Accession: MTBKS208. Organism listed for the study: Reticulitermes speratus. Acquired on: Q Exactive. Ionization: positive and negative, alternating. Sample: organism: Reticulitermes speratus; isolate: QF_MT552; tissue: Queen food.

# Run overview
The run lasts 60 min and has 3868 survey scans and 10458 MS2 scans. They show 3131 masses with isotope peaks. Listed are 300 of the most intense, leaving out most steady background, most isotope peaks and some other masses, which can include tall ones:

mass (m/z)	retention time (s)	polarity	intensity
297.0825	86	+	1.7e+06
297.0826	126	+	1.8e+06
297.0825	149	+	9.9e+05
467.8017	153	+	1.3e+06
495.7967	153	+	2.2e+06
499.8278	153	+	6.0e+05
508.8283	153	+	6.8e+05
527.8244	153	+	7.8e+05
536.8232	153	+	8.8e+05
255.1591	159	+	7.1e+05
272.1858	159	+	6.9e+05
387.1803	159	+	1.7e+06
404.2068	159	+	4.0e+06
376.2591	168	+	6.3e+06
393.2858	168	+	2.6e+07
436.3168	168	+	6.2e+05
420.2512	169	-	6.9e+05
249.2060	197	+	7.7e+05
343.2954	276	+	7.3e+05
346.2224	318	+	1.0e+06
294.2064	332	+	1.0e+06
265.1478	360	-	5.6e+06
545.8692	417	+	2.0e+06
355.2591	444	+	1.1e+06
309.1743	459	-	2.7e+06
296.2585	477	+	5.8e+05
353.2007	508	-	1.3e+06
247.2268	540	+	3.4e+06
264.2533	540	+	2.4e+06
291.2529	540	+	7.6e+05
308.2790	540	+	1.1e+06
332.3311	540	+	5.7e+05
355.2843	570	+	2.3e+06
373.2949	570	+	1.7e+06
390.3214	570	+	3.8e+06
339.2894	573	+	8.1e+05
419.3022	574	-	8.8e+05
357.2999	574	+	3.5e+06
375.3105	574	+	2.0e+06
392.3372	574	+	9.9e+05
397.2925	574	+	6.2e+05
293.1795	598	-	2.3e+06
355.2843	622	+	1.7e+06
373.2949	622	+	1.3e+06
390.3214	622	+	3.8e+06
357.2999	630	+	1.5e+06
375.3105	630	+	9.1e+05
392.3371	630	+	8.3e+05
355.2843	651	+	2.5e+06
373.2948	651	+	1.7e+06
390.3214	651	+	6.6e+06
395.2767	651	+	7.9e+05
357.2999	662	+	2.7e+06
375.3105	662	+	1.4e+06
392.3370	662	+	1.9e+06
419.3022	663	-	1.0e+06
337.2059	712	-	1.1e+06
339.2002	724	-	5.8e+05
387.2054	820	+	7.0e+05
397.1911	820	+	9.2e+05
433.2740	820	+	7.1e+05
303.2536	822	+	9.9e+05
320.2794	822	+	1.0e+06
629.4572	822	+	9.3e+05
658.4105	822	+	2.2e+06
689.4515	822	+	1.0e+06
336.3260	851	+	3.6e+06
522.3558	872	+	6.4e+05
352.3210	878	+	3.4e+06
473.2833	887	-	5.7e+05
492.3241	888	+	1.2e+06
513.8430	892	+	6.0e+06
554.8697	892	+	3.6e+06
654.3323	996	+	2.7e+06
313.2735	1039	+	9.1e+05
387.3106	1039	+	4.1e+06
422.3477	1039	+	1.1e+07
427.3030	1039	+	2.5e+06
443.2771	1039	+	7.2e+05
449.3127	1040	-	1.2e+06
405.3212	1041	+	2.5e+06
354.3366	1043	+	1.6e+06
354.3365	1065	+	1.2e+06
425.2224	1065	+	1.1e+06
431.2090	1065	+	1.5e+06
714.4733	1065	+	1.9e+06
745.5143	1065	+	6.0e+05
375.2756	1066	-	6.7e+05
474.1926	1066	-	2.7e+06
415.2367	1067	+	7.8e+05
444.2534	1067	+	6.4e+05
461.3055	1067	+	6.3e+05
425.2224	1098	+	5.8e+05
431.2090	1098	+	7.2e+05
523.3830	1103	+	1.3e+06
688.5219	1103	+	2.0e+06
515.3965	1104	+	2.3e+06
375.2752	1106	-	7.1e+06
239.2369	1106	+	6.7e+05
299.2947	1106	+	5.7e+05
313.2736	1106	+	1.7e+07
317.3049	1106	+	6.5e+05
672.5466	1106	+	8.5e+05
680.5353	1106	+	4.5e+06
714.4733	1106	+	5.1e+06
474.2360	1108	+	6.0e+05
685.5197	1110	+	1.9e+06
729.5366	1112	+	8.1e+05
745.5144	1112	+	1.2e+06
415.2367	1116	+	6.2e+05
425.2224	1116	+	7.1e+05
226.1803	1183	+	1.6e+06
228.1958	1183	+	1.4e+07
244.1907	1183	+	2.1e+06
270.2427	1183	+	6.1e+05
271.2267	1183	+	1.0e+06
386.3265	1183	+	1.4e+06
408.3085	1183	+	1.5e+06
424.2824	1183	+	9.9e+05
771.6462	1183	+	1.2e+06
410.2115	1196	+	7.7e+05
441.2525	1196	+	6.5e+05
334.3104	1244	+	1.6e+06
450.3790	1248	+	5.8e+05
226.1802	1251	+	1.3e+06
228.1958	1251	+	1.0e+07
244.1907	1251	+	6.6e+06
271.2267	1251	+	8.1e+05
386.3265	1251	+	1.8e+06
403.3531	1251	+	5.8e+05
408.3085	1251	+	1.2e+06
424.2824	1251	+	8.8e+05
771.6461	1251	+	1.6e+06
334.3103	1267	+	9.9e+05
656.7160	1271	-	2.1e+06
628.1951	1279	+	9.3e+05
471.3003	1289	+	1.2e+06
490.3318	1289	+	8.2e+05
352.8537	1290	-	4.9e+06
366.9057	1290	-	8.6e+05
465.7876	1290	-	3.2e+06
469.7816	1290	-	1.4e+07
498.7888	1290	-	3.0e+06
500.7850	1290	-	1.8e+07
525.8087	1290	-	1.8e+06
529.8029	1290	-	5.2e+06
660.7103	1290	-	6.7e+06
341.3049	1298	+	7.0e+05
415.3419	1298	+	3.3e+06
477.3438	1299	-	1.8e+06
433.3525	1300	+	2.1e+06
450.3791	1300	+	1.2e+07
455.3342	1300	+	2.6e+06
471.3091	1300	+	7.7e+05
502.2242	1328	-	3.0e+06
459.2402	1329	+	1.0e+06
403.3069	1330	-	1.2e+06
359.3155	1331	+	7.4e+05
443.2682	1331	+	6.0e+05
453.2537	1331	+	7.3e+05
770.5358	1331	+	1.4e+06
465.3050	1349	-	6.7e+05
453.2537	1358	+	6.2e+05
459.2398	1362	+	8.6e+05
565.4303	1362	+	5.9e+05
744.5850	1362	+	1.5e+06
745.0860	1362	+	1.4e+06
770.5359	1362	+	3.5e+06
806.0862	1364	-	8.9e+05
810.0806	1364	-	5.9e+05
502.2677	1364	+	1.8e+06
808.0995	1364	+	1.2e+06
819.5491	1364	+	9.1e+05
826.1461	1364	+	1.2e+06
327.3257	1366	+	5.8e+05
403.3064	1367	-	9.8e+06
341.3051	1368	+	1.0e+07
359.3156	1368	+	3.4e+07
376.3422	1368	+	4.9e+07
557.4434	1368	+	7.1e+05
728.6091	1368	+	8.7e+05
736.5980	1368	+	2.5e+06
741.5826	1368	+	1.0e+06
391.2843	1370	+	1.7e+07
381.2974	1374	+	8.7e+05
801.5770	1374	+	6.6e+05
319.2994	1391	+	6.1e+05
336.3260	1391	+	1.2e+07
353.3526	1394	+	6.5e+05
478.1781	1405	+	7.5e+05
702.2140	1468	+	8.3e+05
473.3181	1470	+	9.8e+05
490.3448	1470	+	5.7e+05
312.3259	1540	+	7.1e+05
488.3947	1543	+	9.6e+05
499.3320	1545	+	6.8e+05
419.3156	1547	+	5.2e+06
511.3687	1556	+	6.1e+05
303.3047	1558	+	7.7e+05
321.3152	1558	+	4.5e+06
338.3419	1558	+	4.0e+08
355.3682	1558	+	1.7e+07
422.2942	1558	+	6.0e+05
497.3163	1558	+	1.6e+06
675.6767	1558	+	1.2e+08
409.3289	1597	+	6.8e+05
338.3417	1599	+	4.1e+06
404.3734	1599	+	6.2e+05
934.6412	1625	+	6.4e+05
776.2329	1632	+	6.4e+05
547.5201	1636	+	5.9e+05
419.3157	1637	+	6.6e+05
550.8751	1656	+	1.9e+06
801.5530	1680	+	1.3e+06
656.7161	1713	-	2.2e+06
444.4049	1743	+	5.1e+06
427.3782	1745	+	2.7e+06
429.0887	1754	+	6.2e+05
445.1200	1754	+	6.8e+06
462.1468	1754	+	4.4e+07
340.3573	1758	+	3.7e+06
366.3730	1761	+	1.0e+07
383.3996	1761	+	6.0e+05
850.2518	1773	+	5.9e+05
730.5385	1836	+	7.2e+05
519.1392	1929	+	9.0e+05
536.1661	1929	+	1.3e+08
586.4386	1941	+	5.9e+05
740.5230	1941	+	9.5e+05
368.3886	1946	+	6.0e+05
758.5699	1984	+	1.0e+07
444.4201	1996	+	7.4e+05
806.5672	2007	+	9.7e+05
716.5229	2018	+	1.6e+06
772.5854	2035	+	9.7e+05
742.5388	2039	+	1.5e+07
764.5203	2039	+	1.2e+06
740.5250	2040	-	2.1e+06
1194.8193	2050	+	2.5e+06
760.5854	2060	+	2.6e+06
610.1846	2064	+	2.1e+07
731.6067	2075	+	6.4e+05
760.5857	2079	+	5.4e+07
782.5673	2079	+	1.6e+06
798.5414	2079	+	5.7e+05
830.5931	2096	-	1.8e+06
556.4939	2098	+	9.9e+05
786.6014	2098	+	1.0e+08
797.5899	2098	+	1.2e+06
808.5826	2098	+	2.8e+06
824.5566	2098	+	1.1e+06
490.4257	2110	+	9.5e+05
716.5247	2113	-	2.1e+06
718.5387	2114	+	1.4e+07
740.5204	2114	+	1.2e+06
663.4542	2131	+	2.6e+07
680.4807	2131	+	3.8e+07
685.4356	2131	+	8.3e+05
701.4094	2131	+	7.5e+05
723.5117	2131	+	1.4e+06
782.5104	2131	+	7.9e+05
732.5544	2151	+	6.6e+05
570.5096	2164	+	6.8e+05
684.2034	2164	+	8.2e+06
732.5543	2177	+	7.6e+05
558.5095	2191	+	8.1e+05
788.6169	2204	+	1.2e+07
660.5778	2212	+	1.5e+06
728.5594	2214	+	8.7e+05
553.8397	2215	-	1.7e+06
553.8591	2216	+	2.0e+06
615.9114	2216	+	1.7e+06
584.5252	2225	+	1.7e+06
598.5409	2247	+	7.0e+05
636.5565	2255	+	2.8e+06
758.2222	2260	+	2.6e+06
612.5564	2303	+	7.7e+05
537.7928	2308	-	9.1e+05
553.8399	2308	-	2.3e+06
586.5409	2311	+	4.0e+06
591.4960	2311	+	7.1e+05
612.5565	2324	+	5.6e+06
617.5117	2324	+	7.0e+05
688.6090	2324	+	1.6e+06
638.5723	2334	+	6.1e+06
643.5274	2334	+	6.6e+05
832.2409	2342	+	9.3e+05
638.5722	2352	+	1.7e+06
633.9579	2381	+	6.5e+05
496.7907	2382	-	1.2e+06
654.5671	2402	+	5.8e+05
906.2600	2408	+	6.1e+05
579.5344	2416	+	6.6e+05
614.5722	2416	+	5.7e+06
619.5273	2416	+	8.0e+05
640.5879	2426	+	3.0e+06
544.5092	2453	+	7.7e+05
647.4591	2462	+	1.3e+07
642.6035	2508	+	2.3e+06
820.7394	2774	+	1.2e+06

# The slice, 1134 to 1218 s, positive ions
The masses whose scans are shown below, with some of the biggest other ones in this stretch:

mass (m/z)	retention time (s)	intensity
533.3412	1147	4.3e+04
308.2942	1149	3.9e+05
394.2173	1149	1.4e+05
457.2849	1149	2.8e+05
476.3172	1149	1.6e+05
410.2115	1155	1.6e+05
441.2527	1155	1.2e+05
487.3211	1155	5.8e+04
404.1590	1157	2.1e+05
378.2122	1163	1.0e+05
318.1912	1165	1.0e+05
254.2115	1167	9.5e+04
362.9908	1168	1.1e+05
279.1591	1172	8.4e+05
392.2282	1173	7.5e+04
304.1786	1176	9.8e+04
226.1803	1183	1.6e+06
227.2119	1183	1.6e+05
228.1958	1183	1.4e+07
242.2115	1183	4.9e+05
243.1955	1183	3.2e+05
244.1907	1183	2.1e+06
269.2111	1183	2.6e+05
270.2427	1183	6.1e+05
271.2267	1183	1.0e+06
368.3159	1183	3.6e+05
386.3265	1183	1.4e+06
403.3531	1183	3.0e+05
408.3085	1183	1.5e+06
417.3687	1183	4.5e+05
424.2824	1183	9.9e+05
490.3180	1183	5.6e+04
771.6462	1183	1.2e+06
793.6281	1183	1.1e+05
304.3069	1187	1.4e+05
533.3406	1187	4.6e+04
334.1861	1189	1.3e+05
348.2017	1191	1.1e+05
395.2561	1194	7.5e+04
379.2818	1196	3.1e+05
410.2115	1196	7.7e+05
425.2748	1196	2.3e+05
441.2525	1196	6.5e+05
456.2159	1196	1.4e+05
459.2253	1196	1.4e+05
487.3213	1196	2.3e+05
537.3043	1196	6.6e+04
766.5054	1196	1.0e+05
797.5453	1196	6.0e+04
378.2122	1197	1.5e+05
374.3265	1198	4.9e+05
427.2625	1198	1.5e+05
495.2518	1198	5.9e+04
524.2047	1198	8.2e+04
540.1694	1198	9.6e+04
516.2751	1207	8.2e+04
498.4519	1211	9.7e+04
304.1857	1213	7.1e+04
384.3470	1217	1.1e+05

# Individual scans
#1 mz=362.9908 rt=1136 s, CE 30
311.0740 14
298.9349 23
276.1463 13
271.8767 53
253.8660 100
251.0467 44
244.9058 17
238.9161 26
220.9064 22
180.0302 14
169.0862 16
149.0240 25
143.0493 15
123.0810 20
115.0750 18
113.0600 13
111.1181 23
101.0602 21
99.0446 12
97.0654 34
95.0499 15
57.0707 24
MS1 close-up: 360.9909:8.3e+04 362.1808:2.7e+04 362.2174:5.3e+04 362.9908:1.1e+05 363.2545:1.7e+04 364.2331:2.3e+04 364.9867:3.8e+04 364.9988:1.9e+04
Unknown.

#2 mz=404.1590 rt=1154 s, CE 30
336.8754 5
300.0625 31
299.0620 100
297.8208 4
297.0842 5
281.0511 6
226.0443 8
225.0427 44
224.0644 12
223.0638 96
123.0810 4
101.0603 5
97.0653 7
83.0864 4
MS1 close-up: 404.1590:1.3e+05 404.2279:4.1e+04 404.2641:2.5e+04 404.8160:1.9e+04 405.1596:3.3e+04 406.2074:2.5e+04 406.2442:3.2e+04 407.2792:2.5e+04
Reads as siloxane background ion. (p = 0.95)

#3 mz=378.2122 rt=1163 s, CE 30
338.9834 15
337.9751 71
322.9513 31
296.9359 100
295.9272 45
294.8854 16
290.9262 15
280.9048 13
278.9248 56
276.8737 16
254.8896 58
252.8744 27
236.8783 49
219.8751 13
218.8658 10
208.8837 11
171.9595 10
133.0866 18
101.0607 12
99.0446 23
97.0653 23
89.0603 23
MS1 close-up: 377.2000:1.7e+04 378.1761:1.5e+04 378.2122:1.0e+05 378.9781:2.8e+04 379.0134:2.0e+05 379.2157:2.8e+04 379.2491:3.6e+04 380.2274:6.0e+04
Not annotated.

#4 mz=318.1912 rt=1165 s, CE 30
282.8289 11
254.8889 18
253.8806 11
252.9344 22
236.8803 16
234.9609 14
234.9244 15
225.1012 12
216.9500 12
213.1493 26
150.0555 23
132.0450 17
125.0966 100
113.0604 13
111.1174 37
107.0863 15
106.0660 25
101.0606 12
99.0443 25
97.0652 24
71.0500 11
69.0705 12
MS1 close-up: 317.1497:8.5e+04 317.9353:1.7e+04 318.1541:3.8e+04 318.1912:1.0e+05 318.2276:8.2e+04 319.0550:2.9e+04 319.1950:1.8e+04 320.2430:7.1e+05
Tentative composition C15H28NO6+. (p = 0.78) The spectrum may be mixed.
Assigned peaks: 213.1493 C12H21O3+ (loss of C3H7NO3) | 150.0555 C8H8NO2+ | 125.0966 C8H13O+ (loss of C7H15NO5) | 113.0604 C6H9O2+ | 111.1174 C8H15+ | 107.0863 C8H11+ | 101.0606 C5H9O2+ | 99.0443 C5H7O2+ | 97.0652 C6H9O+ | 71.0500 C4H7O+ | 69.0705 C5H9+

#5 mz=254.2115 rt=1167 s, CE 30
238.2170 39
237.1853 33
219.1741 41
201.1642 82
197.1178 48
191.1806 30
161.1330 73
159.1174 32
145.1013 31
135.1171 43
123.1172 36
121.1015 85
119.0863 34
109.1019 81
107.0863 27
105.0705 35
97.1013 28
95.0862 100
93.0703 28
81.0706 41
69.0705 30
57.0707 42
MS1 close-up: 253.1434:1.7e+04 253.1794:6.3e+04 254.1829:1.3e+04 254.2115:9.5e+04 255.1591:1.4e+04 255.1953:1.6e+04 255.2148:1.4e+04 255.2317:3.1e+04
Ion formula C15H28NO2+; adduct and structure open. (p = 1.00).
Assigned peaks: 237.1853 C15H25O2+ (loss of NH3) | 219.1741 C15H23O+ (loss of H2O + NH3) | 201.1642 C15H21+ (loss of 2 H2O + NH3) | 191.1806 C14H23+ (loss of CH5NO2) | 161.1330 C12H17+ | 159.1174 C12H15+ | 135.1171 C10H15+ (loss of C5H13NO2) | 123.1172 C9H15+ (loss of C6H13NO2) | 121.1015 C9H13+ (loss of C6H15NO2) | 119.0863 C9H11+ | 109.1019 C8H13+ (loss of C7H15NO2) | 107.0863 C8H11+ (loss of C7H17NO2) | 105.0705 C8H9+ | 97.1013 C7H13+ (loss of C8H15NO2) | 95.0862 C7H11+ (loss of C8H17NO2) | 93.0703 C7H9+ (loss of C8H19NO2) | 81.0706 C6H9+ (loss of C9H19NO2) | 69.0705 C5H9+ (loss of C10H19NO2) | 57.0707 C4H9+ (loss of C11H19NO2)

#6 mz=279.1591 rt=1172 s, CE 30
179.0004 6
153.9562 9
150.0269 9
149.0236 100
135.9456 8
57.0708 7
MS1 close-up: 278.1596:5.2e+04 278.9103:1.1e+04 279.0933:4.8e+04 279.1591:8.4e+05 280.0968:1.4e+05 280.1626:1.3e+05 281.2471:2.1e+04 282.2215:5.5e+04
Likely formula C16H22O4 ([M+H]+, ion C16H23O4+). (p = 1.00). Class: Benzene and substituted derivatives.
Assigned peaks: 149.0236 C8H5O3+ (loss of C8H18O) | 57.0708 C4H9+

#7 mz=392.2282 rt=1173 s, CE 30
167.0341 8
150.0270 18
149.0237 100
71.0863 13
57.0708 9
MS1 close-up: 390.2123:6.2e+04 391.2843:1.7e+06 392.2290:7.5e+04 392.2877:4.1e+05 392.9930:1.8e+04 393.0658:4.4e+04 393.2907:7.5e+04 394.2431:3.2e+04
Tentative composition C18H34NO8+. The call may need more than this one scan. (p = 0.66) The spectrum may be mixed.
Assigned peaks: 167.0341 C8H7O4+ | 149.0237 C8H5O3+ | 71.0863 C5H11+ | 57.0708 C4H9+

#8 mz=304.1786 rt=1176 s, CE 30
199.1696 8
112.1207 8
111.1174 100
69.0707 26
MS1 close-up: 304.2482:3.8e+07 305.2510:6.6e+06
Tentative formulas, best first: C14H27ClN3O2+ 0.08. The spectrum may be mixed.

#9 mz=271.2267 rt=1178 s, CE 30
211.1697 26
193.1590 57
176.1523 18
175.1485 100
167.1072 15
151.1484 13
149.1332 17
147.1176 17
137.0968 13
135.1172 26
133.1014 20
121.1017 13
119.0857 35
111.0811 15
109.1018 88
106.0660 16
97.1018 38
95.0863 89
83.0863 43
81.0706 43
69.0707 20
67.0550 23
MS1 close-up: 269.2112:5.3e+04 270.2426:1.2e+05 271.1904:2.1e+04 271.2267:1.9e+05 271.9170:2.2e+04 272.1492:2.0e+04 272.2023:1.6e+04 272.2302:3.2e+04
Ion formula C16H31O3+; adduct and structure open. (p = 0.92).
Assigned peaks: 211.1697 C13H23O2+ (loss of C3H8O) | 193.1590 C13H21O+ | 175.1485 C13H19+ | 151.1484 C11H19+ (loss of C5H12O3) | 149.1332 C11H17+ | 147.1176 C11H15+ | 137.0968 C9H13O+ | 135.1172 C10H15+ | 133.1014 C10H13+ | 121.1017 C9H13+ | 119.0857 C9H11+ | 111.0811 C7H11O+ (loss of C9H20O2) | 109.1018 C8H13+ (loss of C8H18O3) | 97.1018 C7H13+ (loss of C9H18O3) | 95.0863 C7H11+ (loss of C9H20O3) | 83.0863 C6H11+ (loss of C10H20O3) | 81.0706 C6H9+ (loss of C10H22O3) | 69.0707 C5H9+ | 67.0550 C5H7+

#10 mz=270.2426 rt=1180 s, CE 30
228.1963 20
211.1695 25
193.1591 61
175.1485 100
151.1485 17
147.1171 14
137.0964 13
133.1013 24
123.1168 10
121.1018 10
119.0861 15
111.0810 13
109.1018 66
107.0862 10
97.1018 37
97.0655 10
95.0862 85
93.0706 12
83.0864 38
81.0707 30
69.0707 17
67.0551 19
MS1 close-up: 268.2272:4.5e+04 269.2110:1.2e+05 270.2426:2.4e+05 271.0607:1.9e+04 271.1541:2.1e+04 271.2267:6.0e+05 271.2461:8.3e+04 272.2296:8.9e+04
Ion formula C16H32NO2+; adduct and structure open. (p = 0.90).
Assigned peaks: 228.1963 C13H26NO2+ (loss of C3H6) | 211.1695 C13H23O2+ (loss of C3H9N) | 193.1591 C13H21O+ | 175.1485 C13H19+ | 151.1485 C11H19+ (loss of C5H13NO2) | 147.1171 C11H15+ | 137.0964 C9H13O+ | 133.1013 C10H13+ | 123.1168 C9H15+ (loss of C7H17NO2) | 121.1018 C9H13+ | 119.0861 C9H11+ | 111.0810 C7H11O+ (loss of C9H21NO) | 109.1018 C8H13+ (loss of C8H19NO2) | 107.0862 C8H11+ | 97.1018 C7H13+ (loss of C9H19NO2) | 97.0655 C6H9O+ (loss of C10H23NO) | 95.0862 C7H11+ (loss of C9H21NO2) | 93.0706 C7H9+ | 83.0864 C6H11+ (loss of C10H21NO2) | 81.0707 C6H9+ (loss of C10H23NO2) | 69.0707 C5H9+ | 67.0551 C5H7+

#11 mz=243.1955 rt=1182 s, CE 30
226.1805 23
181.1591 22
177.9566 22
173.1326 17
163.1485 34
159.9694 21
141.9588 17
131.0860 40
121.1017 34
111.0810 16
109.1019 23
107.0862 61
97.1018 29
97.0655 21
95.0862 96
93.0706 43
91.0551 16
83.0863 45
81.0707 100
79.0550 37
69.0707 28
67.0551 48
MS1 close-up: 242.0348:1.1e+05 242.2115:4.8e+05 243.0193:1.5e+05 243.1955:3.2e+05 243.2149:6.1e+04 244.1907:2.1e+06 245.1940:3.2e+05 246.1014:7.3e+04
Ion formula C14H27O3+; adduct and structure open. (p = 0.99).
Assigned peaks: 181.1591 C12H21O+ (loss of C2H6O2) | 173.1326 C13H17+ | 163.1485 C12H19+ | 131.0860 C10H11+ | 121.1017 C9H13+ | 111.0810 C7H11O+ (loss of C7H16O2) | 109.1019 C8H13+ (loss of C6H14O3) | 107.0862 C8H11+ | 97.1018 C7H13+ (loss of C7H14O3) | 97.0655 C6H9O+ (loss of C8H18O2) | 95.0862 C7H11+ (loss of C7H16O3) | 93.0706 C7H9+ | 91.0551 C7H7+ | 83.0863 C6H11+ (loss of C8H16O3) | 81.0707 C6H9+ (loss of C8H18O3) | 79.0550 C6H7+ | 69.0707 C5H9+ (loss of C9H18O3) | 67.0551 C5H7+ (loss of C9H20O3)

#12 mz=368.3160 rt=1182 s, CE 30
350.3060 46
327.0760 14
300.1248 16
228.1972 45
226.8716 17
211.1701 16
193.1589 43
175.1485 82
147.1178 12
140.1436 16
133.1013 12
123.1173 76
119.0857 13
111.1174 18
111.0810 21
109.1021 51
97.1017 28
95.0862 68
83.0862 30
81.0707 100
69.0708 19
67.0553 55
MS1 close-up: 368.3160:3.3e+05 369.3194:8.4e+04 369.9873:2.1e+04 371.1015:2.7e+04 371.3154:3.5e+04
Ion formula C22H42NO3+; adduct and structure open. (p = 0.98).
Assigned peaks: 350.3060 C22H40NO2+ (loss of H2O) | 228.1972 C13H26NO2+ (loss of C9H16O) | 211.1701 C13H23O2+ (loss of C9H19NO) | 193.1589 C13H21O+ (loss of C9H21NO2) | 175.1485 C13H19+ | 147.1178 C11H15+ | 140.1436 C9H18N+ | 133.1013 C10H13+ | 123.1173 C9H15+ | 119.0857 C9H11+ | 111.1174 C8H15+ | 111.0810 C7H11O+ | 109.1021 C8H13+ | 97.1017 C7H13+ | 95.0862 C7H11+ | 83.0862 C6H11+ | 81.0707 C6H9+ | 69.0708 C5H9+ | 67.0553 C5H7+

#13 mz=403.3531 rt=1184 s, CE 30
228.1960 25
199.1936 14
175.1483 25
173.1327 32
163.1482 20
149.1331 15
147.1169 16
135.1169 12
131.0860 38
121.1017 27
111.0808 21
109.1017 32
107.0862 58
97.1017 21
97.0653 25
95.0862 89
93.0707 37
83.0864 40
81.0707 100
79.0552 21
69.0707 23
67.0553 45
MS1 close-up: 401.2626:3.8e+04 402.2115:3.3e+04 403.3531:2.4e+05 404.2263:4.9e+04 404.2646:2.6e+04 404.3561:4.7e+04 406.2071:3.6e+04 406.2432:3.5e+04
Likely formula C22H43NO4 ([M+NH4]+, ion C22H47N2O4+). Another ion of the same compound would help confirm this. (p = 0.71).
Assigned peaks: 228.1960 C13H26NO2+ (loss of C9H21NO2) | 175.1483 C13H19+ | 173.1327 C13H17+ | 163.1482 C12H19+ | 149.1331 C11H17+ | 147.1169 C11H15+ | 135.1169 C10H15+ | 131.0860 C10H11+ | 121.1017 C9H13+ | 111.0808 C7H11O+ | 109.1017 C8H13+ | 107.0862 C8H11+ | 97.1017 C7H13+ | 97.0653 C6H9O+ | 95.0862 C7H11+ | 93.0707 C7H9+ | 83.0864 C6H11+ | 81.0707 C6H9+ | 79.0552 C6H7+ | 69.0707 C5H9+ | 67.0553 C5H7+

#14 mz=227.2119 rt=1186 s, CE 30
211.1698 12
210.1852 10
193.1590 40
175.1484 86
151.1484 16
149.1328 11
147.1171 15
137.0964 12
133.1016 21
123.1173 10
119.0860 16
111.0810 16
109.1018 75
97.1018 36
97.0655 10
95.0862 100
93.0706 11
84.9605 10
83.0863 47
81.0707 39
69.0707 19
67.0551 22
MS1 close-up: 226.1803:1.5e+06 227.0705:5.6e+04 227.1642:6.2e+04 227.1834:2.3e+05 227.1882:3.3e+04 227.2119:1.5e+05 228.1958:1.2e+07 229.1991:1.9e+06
Ion formula C13H27N2O+; adduct and structure open. (p = 0.97).
Assigned peaks: 210.1852 C13H24NO+ (loss of NH3) | 151.1484 C11H19+ (loss of C2H8N2O) | 149.1328 C11H17+ | 123.1173 C9H15+ (loss of C4H12N2O) | 119.0860 C9H11+ | 111.0810 C7H11O+ (loss of C6H16N2) | 109.1018 C8H13+ (loss of C5H14N2O) | 97.1018 C7H13+ (loss of C6H14N2O) | 97.0655 C6H9O+ (loss of C7H18N2) | 95.0862 C7H11+ (loss of C6H16N2O) | 93.0706 C7H9+ | 83.0863 C6H11+ (loss of C7H16N2O) | 81.0707 C6H9+ (loss of C7H18N2O) | 69.0707 C5H9+ (loss of C8H18N2O) | 67.0551 C5H7+ (loss of C8H20N2O)

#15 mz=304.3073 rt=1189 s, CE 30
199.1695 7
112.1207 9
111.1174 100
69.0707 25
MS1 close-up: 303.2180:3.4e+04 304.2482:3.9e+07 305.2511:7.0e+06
No confident match or formula. The spectrum may be mixed.

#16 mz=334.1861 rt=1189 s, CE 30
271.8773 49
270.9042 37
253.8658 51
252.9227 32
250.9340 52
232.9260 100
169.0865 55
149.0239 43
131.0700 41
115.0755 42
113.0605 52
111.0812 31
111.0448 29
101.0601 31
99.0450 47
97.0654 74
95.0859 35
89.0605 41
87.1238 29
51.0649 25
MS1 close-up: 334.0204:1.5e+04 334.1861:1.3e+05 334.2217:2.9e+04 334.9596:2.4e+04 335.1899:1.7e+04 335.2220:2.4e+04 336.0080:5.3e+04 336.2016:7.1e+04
Tentative composition C15H28NO7+. The call may need more than this one scan. (p = 0.82).
Assigned peaks: 169.0865 C9H13O3+ (loss of C6H15NO4) | 149.0239 C8H5O3+ | 131.0700 C6H11O3+ | 115.0755 C6H11O2+ | 113.0605 C6H9O2+ | 111.0812 C7H11O+ | 111.0448 C6H7O2+ | 101.0601 C5H9O2+ | 99.0450 C5H7O2+ | 97.0654 C6H9O+ | 95.0859 C7H11+ | 89.0605 C4H9O2+

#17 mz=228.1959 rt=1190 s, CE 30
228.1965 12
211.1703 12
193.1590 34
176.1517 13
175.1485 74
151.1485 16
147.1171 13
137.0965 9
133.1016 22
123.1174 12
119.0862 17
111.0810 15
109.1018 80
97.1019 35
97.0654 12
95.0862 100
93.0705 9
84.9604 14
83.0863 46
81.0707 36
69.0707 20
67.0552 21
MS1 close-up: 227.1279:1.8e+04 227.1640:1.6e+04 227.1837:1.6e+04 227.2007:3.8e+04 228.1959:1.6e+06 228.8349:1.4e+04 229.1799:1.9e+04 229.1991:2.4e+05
Ion formula C13H26NO2+; adduct and structure open. (p = 1.00). Class: Fatty Acyls.
Assigned peaks: 228.1965 C13H26NO2+ precursor | 211.1703 C13H23O2+ (loss of NH3) | 193.1590 C13H21O+ (loss of H2O + NH3) | 175.1485 C13H19+ (loss of 2 H2O + NH3) | 151.1485 C11H19+ (loss of C2H7NO2) | 147.1171 C11H15+ | 133.1016 C10H13+ | 123.1174 C9H15+ (loss of C4H11NO2) | 119.0862 C9H11+ | 111.0810 C7H11O+ (loss of C6H15NO) | 109.1018 C8H13+ (loss of C5H13NO2) | 97.1019 C7H13+ (loss of C6H13NO2) | 97.0654 C6H9O+ (loss of C7H17NO) | 95.0862 C7H11+ (loss of C6H15NO2) | 93.0705 C7H9+ | 83.0863 C6H11+ (loss of C7H15NO2) | 81.0707 C6H9+ (loss of C7H17NO2) | 69.0707 C5H9+ (loss of C8H17NO2) | 67.0552 C5H7+ (loss of C8H19NO2)

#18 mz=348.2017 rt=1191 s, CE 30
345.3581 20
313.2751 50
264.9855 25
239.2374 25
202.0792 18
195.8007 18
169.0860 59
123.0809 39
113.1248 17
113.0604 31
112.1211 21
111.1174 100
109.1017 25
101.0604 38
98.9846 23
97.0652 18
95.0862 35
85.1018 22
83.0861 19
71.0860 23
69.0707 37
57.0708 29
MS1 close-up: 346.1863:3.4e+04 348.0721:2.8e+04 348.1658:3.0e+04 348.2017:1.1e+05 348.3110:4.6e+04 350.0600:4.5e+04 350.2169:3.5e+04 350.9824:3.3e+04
Not annotated.

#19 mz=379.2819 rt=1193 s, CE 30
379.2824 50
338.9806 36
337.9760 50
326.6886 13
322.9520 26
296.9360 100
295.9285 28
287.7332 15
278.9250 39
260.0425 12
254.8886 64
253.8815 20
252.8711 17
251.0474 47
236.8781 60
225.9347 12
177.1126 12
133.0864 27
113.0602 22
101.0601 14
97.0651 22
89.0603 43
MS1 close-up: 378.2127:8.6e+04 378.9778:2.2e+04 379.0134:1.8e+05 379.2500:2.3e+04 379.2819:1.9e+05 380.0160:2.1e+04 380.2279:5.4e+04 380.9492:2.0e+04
Ion formula C21H40NaO4+; adduct and structure open. Another ion of the same compound would help confirm this. Much of the strong signal is not assigned to this ion. The spectrum may be mixed.

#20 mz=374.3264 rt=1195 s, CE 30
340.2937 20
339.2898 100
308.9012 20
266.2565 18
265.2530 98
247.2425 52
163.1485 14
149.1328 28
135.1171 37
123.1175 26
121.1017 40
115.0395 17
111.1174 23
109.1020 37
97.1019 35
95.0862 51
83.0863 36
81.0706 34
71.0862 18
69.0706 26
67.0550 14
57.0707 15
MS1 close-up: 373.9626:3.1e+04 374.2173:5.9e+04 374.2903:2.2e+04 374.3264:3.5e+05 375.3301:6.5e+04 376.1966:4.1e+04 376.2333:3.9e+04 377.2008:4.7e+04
Appears at about the same time as scan 19, and together they fit one molecule, C21H40O4, as [M+Na]+ there and [M+NH4]+ here. So this ion is probably C21H44NO4+.
Assigned peaks: 339.2898 C21H39O3+ (loss of H2O + NH3) | 265.2530 C18H33O+ | 247.2425 C18H31+ | 163.1485 C12H19+ | 149.1328 C11H17+ | 135.1171 C10H15+ | 123.1175 C9H15+ | 121.1017 C9H13+ | 115.0395 C5H7O3+ | 111.1174 C8H15+ | 109.1020 C8H13+ | 97.1019 C7H13+ | 95.0862 C7H11+ | 83.0863 C6H11+ | 81.0706 C6H9+ | 71.0862 C5H11+ | 69.0706 C5H9+ | 67.0550 C5H7+ | 57.0707 C4H9+

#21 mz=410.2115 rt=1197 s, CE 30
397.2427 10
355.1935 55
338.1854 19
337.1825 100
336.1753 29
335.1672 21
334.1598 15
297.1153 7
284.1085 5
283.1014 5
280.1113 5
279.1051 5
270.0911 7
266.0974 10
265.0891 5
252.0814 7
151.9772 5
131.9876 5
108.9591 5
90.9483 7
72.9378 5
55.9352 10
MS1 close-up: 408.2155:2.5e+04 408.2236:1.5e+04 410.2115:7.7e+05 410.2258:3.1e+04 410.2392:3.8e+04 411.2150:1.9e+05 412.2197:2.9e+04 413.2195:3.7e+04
Likely iron adduct ion: FeC16H39N4O2Cl+. (p = 0.70)

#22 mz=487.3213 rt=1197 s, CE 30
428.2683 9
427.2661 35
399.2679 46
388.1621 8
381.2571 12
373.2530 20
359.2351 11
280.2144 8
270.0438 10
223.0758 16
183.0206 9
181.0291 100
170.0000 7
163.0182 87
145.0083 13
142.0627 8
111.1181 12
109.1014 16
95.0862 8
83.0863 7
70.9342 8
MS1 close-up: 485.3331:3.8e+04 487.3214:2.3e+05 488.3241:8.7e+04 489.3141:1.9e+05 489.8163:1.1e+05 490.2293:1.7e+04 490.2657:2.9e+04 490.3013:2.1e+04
No confident match or formula.

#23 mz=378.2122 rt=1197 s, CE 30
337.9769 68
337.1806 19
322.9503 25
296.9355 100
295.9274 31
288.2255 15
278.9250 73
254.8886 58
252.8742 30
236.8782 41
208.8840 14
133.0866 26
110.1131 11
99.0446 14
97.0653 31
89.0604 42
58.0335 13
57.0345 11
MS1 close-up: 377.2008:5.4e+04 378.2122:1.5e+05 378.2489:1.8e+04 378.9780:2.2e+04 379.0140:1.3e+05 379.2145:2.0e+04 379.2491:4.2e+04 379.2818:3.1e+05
No annotation.

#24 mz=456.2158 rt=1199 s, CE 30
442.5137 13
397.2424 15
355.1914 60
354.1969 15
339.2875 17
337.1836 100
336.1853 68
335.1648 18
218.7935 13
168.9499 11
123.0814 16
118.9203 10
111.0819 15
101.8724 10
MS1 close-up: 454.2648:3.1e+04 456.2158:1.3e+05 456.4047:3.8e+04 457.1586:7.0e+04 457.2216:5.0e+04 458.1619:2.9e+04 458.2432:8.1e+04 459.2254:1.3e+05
Unassigned.

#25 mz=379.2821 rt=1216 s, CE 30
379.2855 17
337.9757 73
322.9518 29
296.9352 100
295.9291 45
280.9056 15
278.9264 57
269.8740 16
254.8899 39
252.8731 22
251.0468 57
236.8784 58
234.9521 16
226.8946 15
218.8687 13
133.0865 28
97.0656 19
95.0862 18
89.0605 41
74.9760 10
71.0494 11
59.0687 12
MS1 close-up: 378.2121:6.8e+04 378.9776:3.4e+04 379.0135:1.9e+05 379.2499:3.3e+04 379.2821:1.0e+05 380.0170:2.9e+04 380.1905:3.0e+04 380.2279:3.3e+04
Ion formula C21H40NaO4+; adduct and structure open. Another ion of the same compound would help confirm this. Much of the strong signal is not assigned to this ion. The spectrum may be mixed.

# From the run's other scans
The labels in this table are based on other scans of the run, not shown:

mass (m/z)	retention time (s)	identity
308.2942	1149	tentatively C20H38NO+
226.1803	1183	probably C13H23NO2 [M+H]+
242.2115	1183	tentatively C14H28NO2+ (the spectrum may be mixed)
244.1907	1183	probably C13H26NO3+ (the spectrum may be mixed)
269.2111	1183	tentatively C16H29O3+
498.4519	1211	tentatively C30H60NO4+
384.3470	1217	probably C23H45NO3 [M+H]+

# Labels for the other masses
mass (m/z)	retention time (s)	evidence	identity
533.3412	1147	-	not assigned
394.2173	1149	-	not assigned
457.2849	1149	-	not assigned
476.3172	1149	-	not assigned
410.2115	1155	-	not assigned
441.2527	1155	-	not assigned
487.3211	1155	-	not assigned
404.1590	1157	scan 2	probably a siloxane background ion
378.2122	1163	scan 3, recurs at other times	not assigned (perhaps background, or a peak's tail)
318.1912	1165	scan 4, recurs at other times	tentatively C15H28NO6+ (the spectrum may be mixed) (perhaps background, or a peak's tail)
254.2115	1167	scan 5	C15H28NO2+
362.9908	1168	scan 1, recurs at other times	not assigned (perhaps background, or a peak's tail)
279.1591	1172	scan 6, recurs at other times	probably C16H22O4 [M+H]+ (perhaps background, or a peak's tail)
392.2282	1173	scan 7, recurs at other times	tentatively C18H34NO8+ (the spectrum may be mixed) (perhaps background, or a peak's tail)
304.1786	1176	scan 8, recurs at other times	not assigned (perhaps background, or a peak's tail)
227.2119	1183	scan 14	C13H27N2O+
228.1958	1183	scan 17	C13H26NO2+
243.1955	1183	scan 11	C14H27O3+
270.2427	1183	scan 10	C16H32NO2+
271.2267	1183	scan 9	C16H31O3+
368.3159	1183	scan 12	C22H42NO3+
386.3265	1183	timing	probably [M+H]+ of the molecule that gives 403.3531 (C22H43NO4)
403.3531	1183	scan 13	probably C22H43NO4 [M+NH4]+
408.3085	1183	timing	probably [M+Na]+ of the molecule that gives 403.3531 (C22H43NO4)
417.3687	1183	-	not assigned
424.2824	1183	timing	probably [M+K]+ of the molecule that gives 403.3531 (C22H43NO4)
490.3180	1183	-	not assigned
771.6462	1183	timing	probably [2M+H]+ of the molecule that gives 403.3531 (C22H43NO4)
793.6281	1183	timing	probably [2M+Na]+ of the molecule that gives 403.3531 (C22H43NO4)
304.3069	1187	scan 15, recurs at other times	not assigned (perhaps background, or a peak's tail)
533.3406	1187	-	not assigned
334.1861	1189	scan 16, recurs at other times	tentatively C15H28NO7+ (perhaps background, or a peak's tail)
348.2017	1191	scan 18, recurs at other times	not assigned (perhaps background, or a peak's tail)
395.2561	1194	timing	probably [M+K]+ of the molecule that gives 374.3265 (C21H40O4)
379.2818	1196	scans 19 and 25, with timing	probably [M+Na]+ of the molecule that gives 374.3265 (C21H40O4)
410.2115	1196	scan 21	probably an iron adduct ion
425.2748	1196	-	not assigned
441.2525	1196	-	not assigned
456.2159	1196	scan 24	not assigned
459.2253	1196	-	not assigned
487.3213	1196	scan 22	not assigned
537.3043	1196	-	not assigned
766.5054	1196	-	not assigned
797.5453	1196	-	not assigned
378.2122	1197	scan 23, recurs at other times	not assigned (perhaps background, or a peak's tail)
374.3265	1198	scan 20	C21H44NO4+, which with 379.2818 and 395.2561 fits [M+NH4]+ of C21H40O4
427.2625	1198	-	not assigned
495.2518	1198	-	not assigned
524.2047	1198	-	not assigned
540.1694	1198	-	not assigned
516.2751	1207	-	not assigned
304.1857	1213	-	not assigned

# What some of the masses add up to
- At 1183 s, 6 masses probably come from one molecule, C22H43NO4: 403.3531 [M+NH4]+, 386.3265 [M+H]+, 408.3085 [M+Na]+, 424.2824 [M+K]+, 771.6462 [2M+H]+ and 793.6281 [2M+Na]+.
- At 1198 s, 3 masses probably come from one molecule, C21H40O4: 374.3265 [M+NH4]+, 379.2818 [M+Na]+ and 395.2561 [M+K]+.